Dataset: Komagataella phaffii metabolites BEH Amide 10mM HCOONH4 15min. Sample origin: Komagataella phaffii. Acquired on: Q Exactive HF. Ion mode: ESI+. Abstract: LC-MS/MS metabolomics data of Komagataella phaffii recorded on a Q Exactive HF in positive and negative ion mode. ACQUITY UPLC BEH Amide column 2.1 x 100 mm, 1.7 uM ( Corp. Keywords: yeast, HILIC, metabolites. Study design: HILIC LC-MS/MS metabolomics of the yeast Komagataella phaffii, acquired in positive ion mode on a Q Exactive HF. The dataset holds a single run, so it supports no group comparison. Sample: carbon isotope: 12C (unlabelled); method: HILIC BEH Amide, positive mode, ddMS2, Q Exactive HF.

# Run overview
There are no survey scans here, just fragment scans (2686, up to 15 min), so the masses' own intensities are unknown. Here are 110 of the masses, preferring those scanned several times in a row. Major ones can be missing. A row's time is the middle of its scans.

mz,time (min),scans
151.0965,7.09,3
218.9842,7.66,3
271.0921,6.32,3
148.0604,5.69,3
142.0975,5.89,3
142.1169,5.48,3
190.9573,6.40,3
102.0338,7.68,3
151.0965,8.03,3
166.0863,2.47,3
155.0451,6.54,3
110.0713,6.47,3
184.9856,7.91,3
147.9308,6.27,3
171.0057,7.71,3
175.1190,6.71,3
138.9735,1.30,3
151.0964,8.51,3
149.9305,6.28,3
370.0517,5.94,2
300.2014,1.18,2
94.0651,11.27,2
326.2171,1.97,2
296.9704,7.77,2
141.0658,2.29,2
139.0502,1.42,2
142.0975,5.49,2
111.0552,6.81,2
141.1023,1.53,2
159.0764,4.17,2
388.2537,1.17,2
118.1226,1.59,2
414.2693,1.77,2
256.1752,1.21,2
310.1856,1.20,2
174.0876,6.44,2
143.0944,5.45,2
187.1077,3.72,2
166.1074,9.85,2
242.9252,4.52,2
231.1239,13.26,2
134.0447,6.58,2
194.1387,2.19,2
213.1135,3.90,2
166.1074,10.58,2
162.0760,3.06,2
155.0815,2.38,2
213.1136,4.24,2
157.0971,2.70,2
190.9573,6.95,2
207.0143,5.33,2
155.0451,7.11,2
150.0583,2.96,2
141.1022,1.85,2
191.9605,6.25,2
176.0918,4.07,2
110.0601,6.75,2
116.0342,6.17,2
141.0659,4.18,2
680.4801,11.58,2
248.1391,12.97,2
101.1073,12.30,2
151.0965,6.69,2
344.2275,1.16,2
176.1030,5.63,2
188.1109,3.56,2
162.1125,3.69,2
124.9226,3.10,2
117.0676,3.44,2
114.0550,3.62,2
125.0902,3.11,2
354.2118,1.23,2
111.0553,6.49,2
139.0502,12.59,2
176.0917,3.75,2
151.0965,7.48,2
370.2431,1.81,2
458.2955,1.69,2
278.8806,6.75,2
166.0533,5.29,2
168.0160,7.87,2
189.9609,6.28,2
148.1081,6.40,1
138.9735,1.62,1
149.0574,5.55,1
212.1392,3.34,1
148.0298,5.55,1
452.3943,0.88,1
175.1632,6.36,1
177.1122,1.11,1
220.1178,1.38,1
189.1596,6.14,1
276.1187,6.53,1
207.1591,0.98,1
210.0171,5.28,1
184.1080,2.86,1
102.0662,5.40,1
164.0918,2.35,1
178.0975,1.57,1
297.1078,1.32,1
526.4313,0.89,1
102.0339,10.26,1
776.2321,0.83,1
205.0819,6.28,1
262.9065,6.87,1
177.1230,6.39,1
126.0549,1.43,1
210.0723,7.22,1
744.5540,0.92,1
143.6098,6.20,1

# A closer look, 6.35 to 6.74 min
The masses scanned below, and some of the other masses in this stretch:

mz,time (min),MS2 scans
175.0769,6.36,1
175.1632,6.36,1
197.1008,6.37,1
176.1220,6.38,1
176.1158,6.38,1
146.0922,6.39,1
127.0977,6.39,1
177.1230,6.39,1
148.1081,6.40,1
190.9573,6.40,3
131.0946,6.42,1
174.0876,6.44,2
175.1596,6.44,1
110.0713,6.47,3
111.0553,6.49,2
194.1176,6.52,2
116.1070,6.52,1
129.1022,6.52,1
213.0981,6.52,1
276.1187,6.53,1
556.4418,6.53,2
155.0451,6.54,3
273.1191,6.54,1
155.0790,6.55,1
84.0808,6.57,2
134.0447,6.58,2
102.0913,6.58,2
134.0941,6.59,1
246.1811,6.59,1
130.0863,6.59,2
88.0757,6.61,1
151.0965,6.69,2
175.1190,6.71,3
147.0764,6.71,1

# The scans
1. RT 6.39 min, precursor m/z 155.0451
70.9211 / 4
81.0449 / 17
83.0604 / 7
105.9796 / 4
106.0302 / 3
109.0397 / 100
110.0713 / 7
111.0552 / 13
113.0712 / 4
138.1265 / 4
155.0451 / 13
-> Ion C6H7N2O3+, likely [M+H]+ of C6H6N2O3; structure open. Confidence 0.94.
Assigned peaks: 81.0449: C4H5N2+ loss of C2H2O3; 83.0604: C4H7N2+ loss of C2O3; 109.0397: C5H5N2O+ loss of CH2O2; 111.0552: C5H7N2O+ loss of CO2; 155.0451: C6H7N2O3+ (precursor)
Ranked candidates for C6H6N2O3 [M+H]+: 3-(1H-imidazol-5-yl)-2-oxopropanoic acid, O=C(O)C(=O)Cc1cnc[nH]1 (0.44); none of these (0.56)

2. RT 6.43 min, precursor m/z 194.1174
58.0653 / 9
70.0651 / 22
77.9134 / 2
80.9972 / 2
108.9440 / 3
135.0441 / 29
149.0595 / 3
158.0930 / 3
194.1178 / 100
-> Ion formula C11H16NO2+; adduct and structure open. Confidence 0.98.
Assigned peaks: 58.0653: C3H8N+; 70.0651: C4H8N+; 80.9972: C4HO2+; 135.0441: C8H7O2+ loss of C3H9N; 149.0595: C9H9O2+ loss of C2H7N; 194.1178: C11H16NO2+ (precursor)
Ranked candidates for C11H15NO2 [M+H]+: 4-[2-(prop-2-enylamino)ethyl]benzene-1,2-diol, C=CCNCCc1ccc(O)c(O)c1 (0.32); 3,4-Methylenedioxy-N-methylamphetamine (MDMA), CNC(C)Cc1ccc2c(c1)OCO2 (0.12); none of these (0.56)

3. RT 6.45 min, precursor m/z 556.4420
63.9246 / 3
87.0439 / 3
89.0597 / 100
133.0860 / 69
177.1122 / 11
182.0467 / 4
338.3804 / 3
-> Tentatively Octaethylene glycol monododecyl ether, CCCCCCCCCCCCOCCOCCOCCOCCOCCOCCOCCOCCO or a related isomer (C28H58O9, [M+NH4]+). Confidence 0.53. Class: Organooxygen compounds.
Assigned peaks: 89.0597: C4H9O2+; 133.0860: C6H13O3+; 177.1122: C8H17O4+
Ranked candidates for C28H58O9 [M+NH4]+: Octaethylene glycol monododecyl ether, CCCCCCCCCCCCOCCOCCOCCOCCOCCOCCOCCOCCO (0.41); none of these (0.59)

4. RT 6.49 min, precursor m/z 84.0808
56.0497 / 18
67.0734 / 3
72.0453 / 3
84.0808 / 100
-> Ion C5H10N+, likely [M+H]+ of C5H9N; structure open. Confidence 0.98.
Assigned peaks: 56.0497: C3H6N+ loss of C2H4; 84.0808: C5H10N+ (precursor)
Ranked candidates for C5H9N [M+H]+: Pentanenitrile, CCCCC#N (0.18); 2-Methylbutyronitrile, CCC(C)C#N (0.04); none of these (0.78)

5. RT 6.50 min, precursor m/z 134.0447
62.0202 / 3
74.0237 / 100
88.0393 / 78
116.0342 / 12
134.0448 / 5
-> [M+H]+ of C4H7NO4: Aspartic acid, NC(CC(=O)O)C(=O)O. Confidence 0.97. Class: Carboxylic acids and derivatives.
Assigned peaks: 74.0237: C2H4NO2+ loss of C2H4O2; 88.0393: C3H6NO2+ loss of CH2O2; 116.0342: C4H6NO3+ loss of H2O; 134.0448: C4H8NO4+ (precursor)
Ranked candidates for C4H7NO4 [M+H]+: Aspartic acid, NC(CC(=O)O)C(=O)O (0.97); none of these (0.03)

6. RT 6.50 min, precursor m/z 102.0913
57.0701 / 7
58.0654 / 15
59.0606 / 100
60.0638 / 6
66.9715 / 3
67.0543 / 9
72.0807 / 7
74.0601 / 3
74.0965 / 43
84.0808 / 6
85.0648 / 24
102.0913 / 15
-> Ion formula C5H12NO+; adduct and structure open.

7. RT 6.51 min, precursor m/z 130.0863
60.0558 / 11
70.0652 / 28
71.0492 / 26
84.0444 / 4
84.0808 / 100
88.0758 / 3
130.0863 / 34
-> Ion formula C6H12NO2+; adduct and structure open. Confidence 1.00.
Assigned peaks: 70.0652: C4H8N+ loss of C2H4O2; 71.0492: C4H7O+ loss of C2H5NO; 84.0444: C4H6NO+ loss of C2H6O; 84.0808: C5H10N+ loss of CH2O2; 130.0863: C6H12NO2+ (precursor)

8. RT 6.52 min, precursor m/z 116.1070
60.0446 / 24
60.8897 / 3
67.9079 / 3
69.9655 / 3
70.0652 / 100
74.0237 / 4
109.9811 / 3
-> Ion formula C6H14NO+; adduct and structure open. Confidence 0.99.
Assigned peaks: 60.0446: C2H6NO+ loss of C4H8; 70.0652: C4H8N+ loss of C2H6O

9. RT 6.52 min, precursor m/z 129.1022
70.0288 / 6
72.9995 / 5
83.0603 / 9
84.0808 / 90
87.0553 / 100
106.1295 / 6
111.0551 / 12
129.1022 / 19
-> Ion C6H13N2O+, likely [M+H]+ of C6H12N2O; structure open. Confidence 0.98. Class: Carboxylic acids and derivatives.
Assigned peaks: 70.0288: C3H4NO+ loss of C3H9N; 83.0603: C4H7N2+ loss of C2H6O; 84.0808: C5H10N+ loss of CH3NO; 87.0553: C3H7N2O+ loss of C3H6; 129.1022: C6H13N2O+ (precursor)

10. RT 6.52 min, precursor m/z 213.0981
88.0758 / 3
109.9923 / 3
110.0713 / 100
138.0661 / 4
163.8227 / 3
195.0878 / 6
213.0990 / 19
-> Tentatively Histidylglycine, NC(Cc1c[nH]cn1)C(=O)NCC(=O)O or a related isomer (C8H12N4O3, [M+H]+). Confidence 0.68. Class: Carboxylic acids and derivatives.
Assigned peaks: 110.0713: C5H8N3+; 195.0878: C8H11N4O2+ loss of H2O; 213.0990: C8H13N4O3+ (precursor)

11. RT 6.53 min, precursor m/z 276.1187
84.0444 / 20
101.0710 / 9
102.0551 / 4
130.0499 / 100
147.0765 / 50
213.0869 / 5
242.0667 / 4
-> Ion formula C10H18N3O6+; adduct and structure open. Confidence 1.00. Class: Carboxylic acids and derivatives.
Assigned peaks: 84.0444: C4H6NO+; 101.0710: C4H9N2O+; 102.0551: C4H8NO2+; 130.0499: C5H8NO3+; 147.0765: C5H11N2O3+; 213.0869: C9H13N2O4+ loss of CH5NO2

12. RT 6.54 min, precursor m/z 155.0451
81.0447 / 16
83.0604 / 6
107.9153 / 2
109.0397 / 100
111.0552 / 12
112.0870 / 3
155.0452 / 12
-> Ion C6H7N2O3+, likely [M+H]+ of C6H6N2O3; structure open. Confidence 0.95.
Assigned peaks: 81.0447: C4H5N2+ loss of C2H2O3; 83.0604: C4H7N2+ loss of C2O3; 109.0397: C5H5N2O+ loss of CH2O2; 111.0552: C5H7N2O+ loss of CO2; 155.0452: C6H7N2O3+ (precursor)
Ranked candidates for C6H6N2O3 [M+H]+: 3-(1H-imidazol-5-yl)-2-oxopropanoic acid, O=C(O)C(=O)Cc1cnc[nH]1 (0.45); none of these (0.55)

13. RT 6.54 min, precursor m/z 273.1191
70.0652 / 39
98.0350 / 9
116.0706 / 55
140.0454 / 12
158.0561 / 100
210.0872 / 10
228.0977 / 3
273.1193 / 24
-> Ion C10H17N4O5+, likely [M+H]+ of C10H16N4O5; structure open. Confidence 0.96. Class: Carboxylic acids and derivatives.
Assigned peaks: 70.0652: C4H8N+; 98.0350: C3H4N3O+; 116.0706: C5H10NO2+; 140.0454: C5H6N3O2+; 158.0561: C5H8N3O3+; 210.0872: C9H12N3O3+ loss of CH5NO2; 273.1193: C10H17N4O5+ (precursor)
Ranked candidates for C10H16N4O5 [M+H]+: NC(CCCN=C1NC(=O)C(CC(=O)O)N1)C(=O)O (in silico) (0.21); none of these (0.79)

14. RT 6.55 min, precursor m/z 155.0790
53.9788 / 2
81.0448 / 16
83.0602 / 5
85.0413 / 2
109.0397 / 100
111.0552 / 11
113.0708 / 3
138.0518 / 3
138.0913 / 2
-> Fragments with one fitting formula: 111.0552 C5H7N2O+, 109.0397 C5H5N2O+, 81.0448 C4H5N2+.

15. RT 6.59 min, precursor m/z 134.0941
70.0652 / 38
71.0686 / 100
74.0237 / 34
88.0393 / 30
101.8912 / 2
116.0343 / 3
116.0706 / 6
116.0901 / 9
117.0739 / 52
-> Fragments with one fitting formula: 88.0393 C3H6NO2+, 74.0237 C2H4NO2+, 70.0652 C4H8N+.

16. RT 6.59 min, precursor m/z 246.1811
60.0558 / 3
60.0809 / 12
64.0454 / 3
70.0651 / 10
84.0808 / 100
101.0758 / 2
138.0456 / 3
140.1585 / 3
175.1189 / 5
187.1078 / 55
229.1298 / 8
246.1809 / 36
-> Best ion formula, uncertain: C11H24N3O3+. Confidence 0.69. Class: Carboxylic acids and derivatives.
Assigned peaks: 60.0809: C3H10N+; 70.0651: C4H8N+; 84.0808: C5H10N+; 187.1078: C8H15N2O3+ loss of C3H9N; 246.1809: C11H24N3O3+ (precursor)

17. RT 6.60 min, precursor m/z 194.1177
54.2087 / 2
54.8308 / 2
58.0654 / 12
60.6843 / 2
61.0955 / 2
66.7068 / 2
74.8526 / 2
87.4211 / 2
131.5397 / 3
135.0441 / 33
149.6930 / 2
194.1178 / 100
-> Tentatively (4-carboxyphenyl)methyl-trimethylazanium, C[N+](C)(C)Cc1ccc(C(=O)O)cc1 or a related isomer (C11H16NO2, [M]+). Confidence 0.52.
Assigned peaks: 58.0654: C3H8N+; 135.0441: C8H7O2+ loss of C3H9N; 194.1178: C11H16NO2+ (precursor)
Ranked candidates for C11H16NO2 [M]+: (4-carboxyphenyl)methyl-trimethylazanium, C[N+](C)(C)Cc1ccc(C(=O)O)cc1 (0.35); (3-carboxyphenyl)methyl-trimethylazanium, C[N+](C)(C)Cc1cccc(C(=O)O)c1 (0.06); none of these (0.59)

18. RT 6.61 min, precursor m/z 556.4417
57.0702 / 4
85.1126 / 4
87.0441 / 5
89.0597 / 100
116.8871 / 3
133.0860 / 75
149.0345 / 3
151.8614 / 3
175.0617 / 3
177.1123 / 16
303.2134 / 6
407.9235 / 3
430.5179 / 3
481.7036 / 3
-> Tentatively Octaethylene glycol monododecyl ether, CCCCCCCCCCCCOCCOCCOCCOCCOCCOCCOCCOCCO or a related isomer (C28H58O9, [M+NH4]+). Confidence 0.52. Class: Organooxygen compounds.
Assigned peaks: 87.0441: C4H7O2+; 89.0597: C4H9O2+; 133.0860: C6H13O3+; 177.1123: C8H17O4+
Ranked candidates for C28H58O9 [M+NH4]+: Octaethylene glycol monododecyl ether, CCCCCCCCCCCCOCCOCCOCCOCCOCCOCCOCCOCCO (0.41); none of these (0.59)

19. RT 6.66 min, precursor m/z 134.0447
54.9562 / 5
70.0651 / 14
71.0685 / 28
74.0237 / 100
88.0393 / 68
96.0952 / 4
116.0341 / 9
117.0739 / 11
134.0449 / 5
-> [M+H]+ of C4H7NO4: Aspartic acid, NC(CC(=O)O)C(=O)O. Confidence 0.94. Class: Carboxylic acids and derivatives.
Assigned peaks: 74.0237: C2H4NO2+ loss of C2H4O2; 88.0393: C3H6NO2+ loss of CH2O2; 116.0341: C4H6NO3+ loss of H2O; 134.0449: C4H8NO4+ (precursor)
Ranked candidates for C4H7NO4 [M+H]+: Aspartic acid, NC(CC(=O)O)C(=O)O (0.94); none of these (0.06)

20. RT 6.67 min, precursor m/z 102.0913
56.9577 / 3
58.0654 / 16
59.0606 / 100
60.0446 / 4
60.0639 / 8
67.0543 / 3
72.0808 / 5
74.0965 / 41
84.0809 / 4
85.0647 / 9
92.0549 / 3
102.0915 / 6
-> Ion formula C5H12NO+; adduct and structure open.

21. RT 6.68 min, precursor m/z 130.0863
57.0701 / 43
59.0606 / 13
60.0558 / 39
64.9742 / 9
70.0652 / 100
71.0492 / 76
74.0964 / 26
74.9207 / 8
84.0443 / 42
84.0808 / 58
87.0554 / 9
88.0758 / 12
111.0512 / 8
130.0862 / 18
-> Ion formula C6H12NO2+; adduct and structure open. Confidence 1.00.
Assigned peaks: 57.0701: C4H9+ loss of C2H3NO2; 70.0652: C4H8N+ loss of C2H4O2; 71.0492: C4H7O+ loss of C2H5NO; 74.0964: C4H12N+ loss of C2O2; 84.0443: C4H6NO+ loss of C2H6O; 84.0808: C5H10N+ loss of CH2O2; 88.0758: C4H10NO+ loss of C2H2O; 130.0862: C6H12NO2+ (precursor)

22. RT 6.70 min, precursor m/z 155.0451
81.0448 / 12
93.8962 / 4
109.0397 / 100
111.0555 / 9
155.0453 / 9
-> Ion C6H7N2O3+, likely [M+H]+ of C6H6N2O3; structure open. Confidence 0.95.
Assigned peaks: 81.0448: C4H5N2+ loss of C2H2O3; 109.0397: C5H5N2O+ loss of CH2O2; 111.0555: C5H7N2O+ loss of CO2; 155.0453: C6H7N2O3+ (precursor)

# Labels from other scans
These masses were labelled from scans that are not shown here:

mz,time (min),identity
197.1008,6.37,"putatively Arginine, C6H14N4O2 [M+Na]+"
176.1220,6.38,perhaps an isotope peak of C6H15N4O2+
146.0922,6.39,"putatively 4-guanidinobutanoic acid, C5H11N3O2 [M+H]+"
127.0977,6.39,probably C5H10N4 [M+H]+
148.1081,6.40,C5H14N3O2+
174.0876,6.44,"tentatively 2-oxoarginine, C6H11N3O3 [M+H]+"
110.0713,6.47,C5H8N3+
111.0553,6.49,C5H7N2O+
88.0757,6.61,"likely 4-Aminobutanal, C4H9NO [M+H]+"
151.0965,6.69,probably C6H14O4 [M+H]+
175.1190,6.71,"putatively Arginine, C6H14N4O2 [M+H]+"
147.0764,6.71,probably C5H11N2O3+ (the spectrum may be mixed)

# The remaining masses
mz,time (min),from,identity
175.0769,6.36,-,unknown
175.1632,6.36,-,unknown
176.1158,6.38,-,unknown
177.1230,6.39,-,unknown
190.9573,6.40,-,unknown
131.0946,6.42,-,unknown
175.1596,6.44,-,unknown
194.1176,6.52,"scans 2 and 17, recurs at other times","tentatively (4-carboxyphenyl)methyl-trimethylazanium or an isomer, C11H16NO2 [M]+, usually a lab contaminant (perhaps background, or a peak's tail)"
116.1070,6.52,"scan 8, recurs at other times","C6H14NO+ (perhaps background, or a peak's tail)"
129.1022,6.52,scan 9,probably C6H12N2O [M+H]+
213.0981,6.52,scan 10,"tentatively Histidylglycine or an isomer, C8H12N4O3 [M+H]+"
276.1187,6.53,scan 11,C10H18N3O6+
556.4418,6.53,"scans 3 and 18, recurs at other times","tentatively Octaethylene glycol monododecyl ether or an isomer, C28H58O9 [M+NH4]+, usually a lab contaminant (perhaps background, or a peak's tail)"
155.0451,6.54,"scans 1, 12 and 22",probably C6H6N2O3 [M+H]+
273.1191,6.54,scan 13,probably C10H16N4O5 [M+H]+
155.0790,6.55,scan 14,unknown
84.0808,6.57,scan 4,probably C5H9N [M+H]+
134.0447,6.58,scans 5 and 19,"Aspartic acid, C4H7NO4 [M+H]+"
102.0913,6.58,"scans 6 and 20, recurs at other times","probably C5H12NO+ (perhaps background, or a peak's tail)"
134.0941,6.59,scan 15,unknown
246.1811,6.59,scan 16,tentatively C11H24N3O3+
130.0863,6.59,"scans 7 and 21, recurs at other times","C6H12NO2+ (perhaps background, or a peak's tail)"